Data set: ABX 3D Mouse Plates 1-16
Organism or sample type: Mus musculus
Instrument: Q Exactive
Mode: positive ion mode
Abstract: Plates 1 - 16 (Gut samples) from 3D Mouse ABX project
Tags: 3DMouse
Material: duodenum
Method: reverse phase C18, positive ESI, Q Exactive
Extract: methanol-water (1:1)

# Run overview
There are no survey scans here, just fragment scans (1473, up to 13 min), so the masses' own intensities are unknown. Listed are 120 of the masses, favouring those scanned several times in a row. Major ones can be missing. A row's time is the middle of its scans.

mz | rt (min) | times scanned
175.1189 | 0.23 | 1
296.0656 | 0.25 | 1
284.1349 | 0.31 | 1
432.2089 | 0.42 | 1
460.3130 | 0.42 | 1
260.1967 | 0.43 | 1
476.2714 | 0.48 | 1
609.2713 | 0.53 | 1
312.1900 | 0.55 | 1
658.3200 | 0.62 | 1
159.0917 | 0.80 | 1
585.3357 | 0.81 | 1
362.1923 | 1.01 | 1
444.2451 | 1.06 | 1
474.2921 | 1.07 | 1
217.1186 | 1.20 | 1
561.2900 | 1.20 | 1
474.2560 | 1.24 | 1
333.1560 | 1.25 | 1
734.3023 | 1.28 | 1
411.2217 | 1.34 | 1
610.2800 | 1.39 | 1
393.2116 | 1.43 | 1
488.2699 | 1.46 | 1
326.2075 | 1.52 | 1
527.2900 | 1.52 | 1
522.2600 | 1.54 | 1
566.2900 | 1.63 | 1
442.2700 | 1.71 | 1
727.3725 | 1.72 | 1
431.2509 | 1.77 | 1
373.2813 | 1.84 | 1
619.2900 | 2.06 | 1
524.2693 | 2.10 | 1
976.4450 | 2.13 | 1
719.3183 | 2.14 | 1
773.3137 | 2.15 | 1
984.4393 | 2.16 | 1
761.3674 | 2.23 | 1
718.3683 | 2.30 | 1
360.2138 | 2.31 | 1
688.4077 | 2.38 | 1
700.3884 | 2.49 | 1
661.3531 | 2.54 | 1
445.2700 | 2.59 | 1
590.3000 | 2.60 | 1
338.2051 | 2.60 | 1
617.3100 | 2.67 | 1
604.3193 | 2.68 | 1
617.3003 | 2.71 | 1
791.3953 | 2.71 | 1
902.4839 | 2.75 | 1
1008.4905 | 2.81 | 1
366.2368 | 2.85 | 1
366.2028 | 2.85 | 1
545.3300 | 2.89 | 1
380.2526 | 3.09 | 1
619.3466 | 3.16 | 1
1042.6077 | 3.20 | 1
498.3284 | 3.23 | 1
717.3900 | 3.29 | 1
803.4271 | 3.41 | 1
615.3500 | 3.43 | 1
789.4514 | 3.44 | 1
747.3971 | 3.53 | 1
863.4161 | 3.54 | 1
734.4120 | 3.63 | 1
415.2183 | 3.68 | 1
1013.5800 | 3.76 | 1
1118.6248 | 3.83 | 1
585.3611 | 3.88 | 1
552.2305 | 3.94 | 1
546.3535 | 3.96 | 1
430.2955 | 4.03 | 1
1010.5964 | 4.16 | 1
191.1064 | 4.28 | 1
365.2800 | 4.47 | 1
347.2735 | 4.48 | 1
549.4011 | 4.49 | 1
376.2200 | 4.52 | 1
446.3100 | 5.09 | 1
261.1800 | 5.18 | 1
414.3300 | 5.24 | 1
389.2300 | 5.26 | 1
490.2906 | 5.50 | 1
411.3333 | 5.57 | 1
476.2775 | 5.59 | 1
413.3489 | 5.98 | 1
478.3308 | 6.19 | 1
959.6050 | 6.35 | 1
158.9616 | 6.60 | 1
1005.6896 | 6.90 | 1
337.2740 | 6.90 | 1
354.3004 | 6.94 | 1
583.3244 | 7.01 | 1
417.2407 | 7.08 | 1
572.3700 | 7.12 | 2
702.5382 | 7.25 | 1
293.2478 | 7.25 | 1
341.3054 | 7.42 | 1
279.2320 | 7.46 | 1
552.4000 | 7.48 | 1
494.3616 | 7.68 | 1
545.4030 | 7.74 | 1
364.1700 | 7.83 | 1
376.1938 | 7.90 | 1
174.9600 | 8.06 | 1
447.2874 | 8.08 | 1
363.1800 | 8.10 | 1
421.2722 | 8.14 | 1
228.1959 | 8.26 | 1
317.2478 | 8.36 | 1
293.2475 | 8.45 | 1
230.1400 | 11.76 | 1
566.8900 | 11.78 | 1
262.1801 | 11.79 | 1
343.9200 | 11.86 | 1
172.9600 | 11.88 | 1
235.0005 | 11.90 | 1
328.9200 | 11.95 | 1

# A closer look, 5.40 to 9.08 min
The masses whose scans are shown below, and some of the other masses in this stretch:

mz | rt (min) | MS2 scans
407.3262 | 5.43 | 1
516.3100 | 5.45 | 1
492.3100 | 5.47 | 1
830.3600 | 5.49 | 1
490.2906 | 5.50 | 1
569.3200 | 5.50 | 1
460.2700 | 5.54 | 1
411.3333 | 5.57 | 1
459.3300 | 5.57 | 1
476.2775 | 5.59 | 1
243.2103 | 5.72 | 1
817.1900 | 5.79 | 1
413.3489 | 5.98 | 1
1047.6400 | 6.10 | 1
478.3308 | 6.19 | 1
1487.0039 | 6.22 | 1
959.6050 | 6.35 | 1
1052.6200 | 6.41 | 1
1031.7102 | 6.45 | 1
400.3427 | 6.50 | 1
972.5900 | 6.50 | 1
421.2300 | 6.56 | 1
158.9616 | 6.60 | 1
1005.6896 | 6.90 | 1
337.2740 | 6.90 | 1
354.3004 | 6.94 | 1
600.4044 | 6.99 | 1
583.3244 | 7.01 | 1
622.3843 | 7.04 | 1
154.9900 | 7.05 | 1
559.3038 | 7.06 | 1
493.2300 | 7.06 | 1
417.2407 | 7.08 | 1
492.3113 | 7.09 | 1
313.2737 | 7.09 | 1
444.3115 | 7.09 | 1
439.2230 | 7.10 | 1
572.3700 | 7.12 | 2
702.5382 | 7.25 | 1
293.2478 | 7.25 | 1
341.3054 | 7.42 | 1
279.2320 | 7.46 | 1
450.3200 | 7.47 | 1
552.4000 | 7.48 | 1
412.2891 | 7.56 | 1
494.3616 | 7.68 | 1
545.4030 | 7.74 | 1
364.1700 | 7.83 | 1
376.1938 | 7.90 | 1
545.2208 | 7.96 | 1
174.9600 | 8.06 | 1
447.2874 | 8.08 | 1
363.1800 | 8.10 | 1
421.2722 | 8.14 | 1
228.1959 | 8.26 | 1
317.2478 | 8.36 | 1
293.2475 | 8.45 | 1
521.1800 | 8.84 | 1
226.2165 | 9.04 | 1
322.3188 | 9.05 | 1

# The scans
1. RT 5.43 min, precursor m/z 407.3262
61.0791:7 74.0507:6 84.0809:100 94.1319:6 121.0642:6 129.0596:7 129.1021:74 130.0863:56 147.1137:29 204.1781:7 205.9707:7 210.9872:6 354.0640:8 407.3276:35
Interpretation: Ion C24H43N2O3+, likely [M+H]+ of C24H42N2O3; structure open.
Peak assignments: m/z 84.0809 C5H10N+; m/z 121.0642 C8H9O+; m/z 130.0863 C6H12NO2+; m/z 147.1137 C6H15N2O2+; m/z 407.3276 precursor

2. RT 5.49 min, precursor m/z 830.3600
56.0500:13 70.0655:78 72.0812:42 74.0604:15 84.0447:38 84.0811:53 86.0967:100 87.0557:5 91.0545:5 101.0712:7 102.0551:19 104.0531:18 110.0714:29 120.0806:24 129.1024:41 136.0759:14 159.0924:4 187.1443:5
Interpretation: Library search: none. Formula: undetermined. By mass alone: 136.0759 C8H10NO+, 120.0806 C8H10N+, 110.0714 C5H8N3+, 102.0551 C4H8NO2+, 101.0712 C4H9N2O+, 91.0545 C7H7+, 86.0967 C5H12N+, 84.0811 C5H10N+, 84.0447 C4H6NO+, 74.0604 C3H8NO+, 72.0812 C4H10N+, 70.0655 C4H8N+, 56.0500 C3H6N+. Often a marker: 120.0806 (phenylalanine immonium), 110.0714 (histidine immonium), 86.0967 (leucine or isoleucine immonium); isomers are possible.

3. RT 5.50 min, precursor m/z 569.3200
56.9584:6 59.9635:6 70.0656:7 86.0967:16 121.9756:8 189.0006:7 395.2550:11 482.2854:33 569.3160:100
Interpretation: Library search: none. Formula: undetermined. By mass alone: 86.0967 C5H12N+, 70.0656 C4H8N+. Often a marker: 86.0967 (leucine or isoleucine immonium), 70.0656 (proline immonium); isomers are possible.

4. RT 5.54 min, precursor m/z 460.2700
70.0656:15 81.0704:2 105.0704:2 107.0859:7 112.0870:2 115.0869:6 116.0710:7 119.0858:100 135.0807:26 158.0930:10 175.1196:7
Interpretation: Tentative composition C27H34N5O2+. A better scan would help confirm this.
Peak assignments: m/z 70.0656 C4H8N+; m/z 107.0859 C8H11+; m/z 115.0869 C5H11N2O+; m/z 116.0710 C5H10NO2+; m/z 119.0858 C9H11+; m/z 135.0807 C9H11O+; m/z 158.0930 C6H12N3O2+; m/z 175.1196 C6H15N4O2+

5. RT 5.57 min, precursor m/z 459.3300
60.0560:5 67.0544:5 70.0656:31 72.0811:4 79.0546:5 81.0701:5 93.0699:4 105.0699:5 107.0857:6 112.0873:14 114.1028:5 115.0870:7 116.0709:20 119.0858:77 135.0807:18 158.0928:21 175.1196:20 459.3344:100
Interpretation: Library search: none. Tentative formulas, best first: C21H43N6O5+ 0.11. By mass alone: 158.0928 C6H12N3O2+, 135.0807 C9H11O+, 119.0858 C9H11+, 116.0709 C5H10NO2+, 115.0870 C5H11N2O+, 114.1028 C5H12N3+, 112.0873 C5H10N3+, 107.0857 C8H11+, 105.0699 C8H9+, 93.0699 C7H9+, 81.0701 C6H9+, 79.0546 C6H7+, 72.0811 C4H10N+, 70.0656 C4H8N+, 67.0544 C5H7+. Often a marker: 70.0656 (proline immonium); isomers are possible.

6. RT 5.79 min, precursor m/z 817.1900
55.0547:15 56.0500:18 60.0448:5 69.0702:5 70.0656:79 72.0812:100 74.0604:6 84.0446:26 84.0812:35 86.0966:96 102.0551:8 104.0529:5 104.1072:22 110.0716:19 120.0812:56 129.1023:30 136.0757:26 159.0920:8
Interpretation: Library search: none. Formula: undetermined. By mass alone: 159.0920 C10H11N2+, 120.0812 C8H10N+, 110.0716 C5H8N3+, 104.1072 C5H14NO+, 102.0551 C4H8NO2+, 86.0966 C5H12N+, 84.0812 C5H10N+, 84.0446 C4H6NO+, 74.0604 C3H8NO+, 72.0812 C4H10N+, 70.0656 C4H8N+, 69.0702 C5H9+, 60.0448 C2H6NO+, 56.0500 C3H6N+, 55.0547 C4H7+. Often a marker: 120.0812 (phenylalanine immonium), 110.0716 (histidine immonium), 104.1072 (choline); isomers are possible.

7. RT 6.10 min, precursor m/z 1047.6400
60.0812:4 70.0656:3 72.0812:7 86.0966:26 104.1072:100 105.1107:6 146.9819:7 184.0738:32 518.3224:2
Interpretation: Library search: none. Formula: undetermined. By mass alone: 104.1072 C5H14NO+, 86.0966 C5H12N+, 72.0812 C4H10N+. Often a marker: 104.1072 (choline); isomers are possible.

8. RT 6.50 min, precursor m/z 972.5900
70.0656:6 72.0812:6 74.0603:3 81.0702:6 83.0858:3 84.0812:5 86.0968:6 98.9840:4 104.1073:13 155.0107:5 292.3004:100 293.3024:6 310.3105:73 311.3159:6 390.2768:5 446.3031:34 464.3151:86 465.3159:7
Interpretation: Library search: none. Formula: undetermined. By mass alone: 104.1073 C5H14NO+, 86.0968 C5H12N+, 81.0702 C6H9+, 72.0812 C4H10N+, 70.0656 C4H8N+.

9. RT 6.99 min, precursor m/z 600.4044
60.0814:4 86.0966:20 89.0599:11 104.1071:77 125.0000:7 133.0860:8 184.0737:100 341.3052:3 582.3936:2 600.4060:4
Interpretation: Fragments are those of a lysophosphatidylcholine. Mass fits LPC 24:4, C32H58NO7P, as [M+H]+.
Peak assignments: m/z 60.0814 C3H10N+; m/z 86.0966 C5H12N+; m/z 104.1071 C5H14NO+; m/z 125.0000 C2H6O4P+; m/z 184.0737 C5H15NO4P+; m/z 600.4060 precursor

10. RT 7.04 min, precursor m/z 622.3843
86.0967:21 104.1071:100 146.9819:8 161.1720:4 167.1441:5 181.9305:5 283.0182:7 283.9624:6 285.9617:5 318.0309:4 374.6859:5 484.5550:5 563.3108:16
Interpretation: Elutes with scan 9, and together they fit one molecule, C32H58NO7P, as [M+H]+ there and [M+Na]+ here. Tentatively the lipid LPC 24:4 (C32H58NO7P, [M+Na]+).
Peak assignments: m/z 86.0967 C5H12N+; m/z 104.1071 C5H14NO+; m/z 146.9819 C2H5NaO4P+; m/z 167.1441 C11H19O+; m/z 563.3108 C29H49NaO7P+ (C3H9N lost)

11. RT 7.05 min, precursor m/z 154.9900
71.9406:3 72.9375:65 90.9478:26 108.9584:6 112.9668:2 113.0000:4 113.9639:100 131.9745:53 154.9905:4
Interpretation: Reads as inorganic or metal-containing ion.

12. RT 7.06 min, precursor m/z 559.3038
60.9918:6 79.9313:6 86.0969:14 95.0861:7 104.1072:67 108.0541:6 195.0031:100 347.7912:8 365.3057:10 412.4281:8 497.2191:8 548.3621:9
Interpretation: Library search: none. Formula: undetermined. By mass alone: 104.1072 C5H14NO+, 95.0861 C7H11+, 86.0969 C5H12N+. Often a marker: 104.1072 (choline); isomers are possible.

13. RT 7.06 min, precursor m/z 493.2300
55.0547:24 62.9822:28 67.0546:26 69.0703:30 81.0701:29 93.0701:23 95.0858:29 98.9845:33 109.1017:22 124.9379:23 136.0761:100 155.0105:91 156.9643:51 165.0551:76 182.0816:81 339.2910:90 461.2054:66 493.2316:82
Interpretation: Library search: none. Formula: undetermined. Mass differences fit CH4O to 461.2054. By mass alone: 136.0761 C8H10NO+, 109.1017 C8H13+, 95.0858 C7H11+, 93.0701 C7H9+, 81.0701 C6H9+, 69.0703 C5H9+, 67.0546 C5H7+, 55.0547 C4H7+. Often a marker: 136.0761 (tyrosine immonium); isomers are possible.

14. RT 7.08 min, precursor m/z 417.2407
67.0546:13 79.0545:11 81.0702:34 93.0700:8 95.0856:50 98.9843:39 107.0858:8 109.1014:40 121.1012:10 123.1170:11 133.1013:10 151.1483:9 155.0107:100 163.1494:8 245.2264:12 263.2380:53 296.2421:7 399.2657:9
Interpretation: Tentative composition C21H38O6P+.
Peak assignments: m/z 67.0546 C5H7+; m/z 79.0545 C6H7+; m/z 81.0702 C6H9+; m/z 93.0700 C7H9+; m/z 95.0856 C7H11+; m/z 98.9843 H4O4P+; m/z 107.0858 C8H11+; m/z 109.1014 C8H13+; m/z 121.1012 C9H13+; m/z 123.1170 C9H15+; m/z 133.1013 C10H13+; m/z 151.1483 C11H19+; m/z 155.0107 C3H8O5P+; m/z 245.2264 C18H29+; m/z 263.2380 C18H31O+
Ranked candidates for C21H37O6P [M+H]+: CPA(18:2(9Z,12Z)/0:0), CCCCCC=CCC=CCCCCCCCC(=O)OCC1COP(=O)(O)O1, p=0.43; not listed, p=0.57

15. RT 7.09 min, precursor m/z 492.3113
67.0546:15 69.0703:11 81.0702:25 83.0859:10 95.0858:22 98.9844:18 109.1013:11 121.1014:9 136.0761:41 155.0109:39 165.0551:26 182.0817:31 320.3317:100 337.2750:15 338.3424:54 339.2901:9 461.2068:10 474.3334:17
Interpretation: Ion formula C31H42NO4+; adduct and structure open. A better scan would help confirm this. Some main peaks are unassigned, so the spectrum may be mixed.

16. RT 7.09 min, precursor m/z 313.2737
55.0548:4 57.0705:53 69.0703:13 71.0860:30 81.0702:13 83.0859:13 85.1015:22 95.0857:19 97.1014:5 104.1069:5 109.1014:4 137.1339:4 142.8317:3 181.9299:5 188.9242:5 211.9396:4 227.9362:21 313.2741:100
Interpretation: Likely the lipid MG 16:0 (C19H38O4, [M+H-H2O]+).
Peak assignments: m/z 55.0548 C4H7+; m/z 57.0705 C4H9+; m/z 69.0703 C5H9+; m/z 71.0860 C5H11+; m/z 81.0702 C6H9+; m/z 83.0859 C6H11+; m/z 85.1015 C6H13+; m/z 95.0857 C7H11+; m/z 97.1014 C7H13+; m/z 109.1014 C8H13+; m/z 313.2741 precursor

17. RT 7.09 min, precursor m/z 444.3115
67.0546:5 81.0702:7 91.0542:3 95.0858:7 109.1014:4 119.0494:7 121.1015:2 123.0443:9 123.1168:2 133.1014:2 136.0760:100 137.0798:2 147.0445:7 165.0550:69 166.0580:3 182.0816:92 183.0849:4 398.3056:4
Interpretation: Tentatively the lipid FA 18:2 amide of tyrosine (C27H41NO4, [M+H]+).
Peak assignments: m/z 67.0546 C5H7+; m/z 81.0702 C6H9+; m/z 95.0858 C7H11+; m/z 119.0494 C8H7O+; m/z 123.0443 C7H7O2+; m/z 136.0760 C8H10NO+; m/z 147.0445 C9H7O2+; m/z 165.0550 C9H9O3+; m/z 182.0816 C9H12NO3+; m/z 398.3056 C26H40NO2+ (CH2O2 lost)

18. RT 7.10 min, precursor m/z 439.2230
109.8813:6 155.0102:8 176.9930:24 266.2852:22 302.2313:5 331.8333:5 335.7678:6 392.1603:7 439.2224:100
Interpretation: Tentative composition C21H37NaO6P+. A better scan would help confirm this.

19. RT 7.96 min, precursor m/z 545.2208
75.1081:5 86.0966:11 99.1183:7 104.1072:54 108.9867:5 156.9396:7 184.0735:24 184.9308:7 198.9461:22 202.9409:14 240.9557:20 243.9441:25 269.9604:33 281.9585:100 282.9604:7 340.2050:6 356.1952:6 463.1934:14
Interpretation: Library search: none. Formula: undetermined. By mass alone: 104.1072 C5H14NO+, 86.0966 C5H12N+. Often a marker: 104.1072 (choline); isomers are possible.

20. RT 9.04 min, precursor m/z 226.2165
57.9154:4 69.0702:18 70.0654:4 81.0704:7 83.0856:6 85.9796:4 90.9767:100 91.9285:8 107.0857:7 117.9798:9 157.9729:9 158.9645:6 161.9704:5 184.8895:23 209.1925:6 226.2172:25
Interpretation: Ion formula C14H28NO+; adduct and structure open. A better scan would help confirm this. Some main peaks are unassigned, so the spectrum may be mixed.

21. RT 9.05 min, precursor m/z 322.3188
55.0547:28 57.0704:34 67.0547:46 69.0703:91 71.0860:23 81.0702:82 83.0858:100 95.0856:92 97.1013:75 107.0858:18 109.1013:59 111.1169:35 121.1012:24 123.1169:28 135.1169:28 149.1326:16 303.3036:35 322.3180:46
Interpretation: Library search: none. Formula: undetermined. By mass alone: 121.1012 C9H13+, 111.1169 C8H15+, 109.1013 C8H13+, 107.0858 C8H11+, 97.1013 C7H13+, 95.0856 C7H11+, 83.0858 C6H11+, 81.0702 C6H9+, 71.0860 C5H11+, 69.0703 C5H9+, 67.0547 C5H7+, 57.0704 C4H9+, 55.0547 C4H7+.

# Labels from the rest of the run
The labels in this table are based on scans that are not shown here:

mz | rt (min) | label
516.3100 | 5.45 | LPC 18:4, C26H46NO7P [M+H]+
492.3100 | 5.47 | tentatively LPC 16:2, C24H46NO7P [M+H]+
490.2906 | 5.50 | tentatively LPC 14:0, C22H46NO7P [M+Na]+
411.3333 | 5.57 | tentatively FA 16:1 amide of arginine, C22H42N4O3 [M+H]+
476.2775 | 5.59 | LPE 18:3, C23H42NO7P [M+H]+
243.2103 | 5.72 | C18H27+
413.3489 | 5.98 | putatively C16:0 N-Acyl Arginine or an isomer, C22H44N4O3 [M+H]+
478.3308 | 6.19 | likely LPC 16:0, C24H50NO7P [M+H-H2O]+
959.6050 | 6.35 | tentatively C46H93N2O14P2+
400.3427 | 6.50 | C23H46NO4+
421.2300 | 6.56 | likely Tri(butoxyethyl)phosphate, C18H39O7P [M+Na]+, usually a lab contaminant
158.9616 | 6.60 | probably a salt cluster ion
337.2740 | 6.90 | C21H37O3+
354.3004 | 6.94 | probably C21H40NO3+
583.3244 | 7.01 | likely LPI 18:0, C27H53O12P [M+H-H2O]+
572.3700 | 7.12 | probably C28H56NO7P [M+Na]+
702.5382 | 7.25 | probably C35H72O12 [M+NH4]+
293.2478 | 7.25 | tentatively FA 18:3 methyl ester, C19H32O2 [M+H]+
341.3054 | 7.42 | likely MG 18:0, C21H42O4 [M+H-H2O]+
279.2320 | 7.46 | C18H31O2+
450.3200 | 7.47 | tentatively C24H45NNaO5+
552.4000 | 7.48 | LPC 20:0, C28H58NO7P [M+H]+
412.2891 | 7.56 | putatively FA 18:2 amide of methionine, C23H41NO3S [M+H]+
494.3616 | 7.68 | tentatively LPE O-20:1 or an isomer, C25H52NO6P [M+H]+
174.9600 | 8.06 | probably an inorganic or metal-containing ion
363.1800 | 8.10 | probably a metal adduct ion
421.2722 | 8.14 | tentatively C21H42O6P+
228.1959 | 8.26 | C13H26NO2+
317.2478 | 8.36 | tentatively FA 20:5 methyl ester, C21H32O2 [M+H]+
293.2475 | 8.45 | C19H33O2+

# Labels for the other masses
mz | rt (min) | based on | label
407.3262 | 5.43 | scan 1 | probably C24H42N2O3 [M+H]+
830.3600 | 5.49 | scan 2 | unknown
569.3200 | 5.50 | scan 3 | unknown
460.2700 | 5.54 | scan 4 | tentatively C27H34N5O2+
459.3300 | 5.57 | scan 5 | unknown
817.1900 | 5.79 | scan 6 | unknown
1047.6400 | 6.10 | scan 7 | unknown
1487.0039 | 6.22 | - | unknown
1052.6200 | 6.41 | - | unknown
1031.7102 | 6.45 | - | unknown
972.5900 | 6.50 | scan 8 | unknown
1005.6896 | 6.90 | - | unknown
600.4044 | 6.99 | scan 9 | LPC 24:4, C32H58NO7P [M+H]+
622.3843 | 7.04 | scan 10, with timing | probably [M+Na]+ of the molecule that gives 600.4044 (LPC 24:4)
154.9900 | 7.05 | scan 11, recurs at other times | probably an inorganic or metal-containing ion (perhaps background, or a peak's tail)
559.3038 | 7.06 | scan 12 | unknown
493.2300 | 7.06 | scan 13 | unknown
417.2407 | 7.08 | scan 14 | tentatively C21H38O6P+
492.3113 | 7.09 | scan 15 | probably C31H42NO4+ (the spectrum may be mixed)
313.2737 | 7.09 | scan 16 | likely MG 16:0, C19H38O4 [M+H-H2O]+
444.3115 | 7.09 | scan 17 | tentatively FA 18:2 amide of tyrosine, C27H41NO4 [M+H]+
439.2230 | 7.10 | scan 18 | tentatively C21H37NaO6P+
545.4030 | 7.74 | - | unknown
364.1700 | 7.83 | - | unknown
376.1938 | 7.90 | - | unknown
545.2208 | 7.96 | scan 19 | unknown
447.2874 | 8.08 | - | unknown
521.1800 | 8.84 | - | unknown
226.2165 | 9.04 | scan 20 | probably C14H28NO+ (the spectrum may be mixed)
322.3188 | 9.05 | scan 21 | unknown

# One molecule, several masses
- At 6.99 min, 2 masses probably come from one molecule, LPC 24:4 (C32H58NO7P): 600.4044 [M+H]+ and 622.3843 [M+Na]+.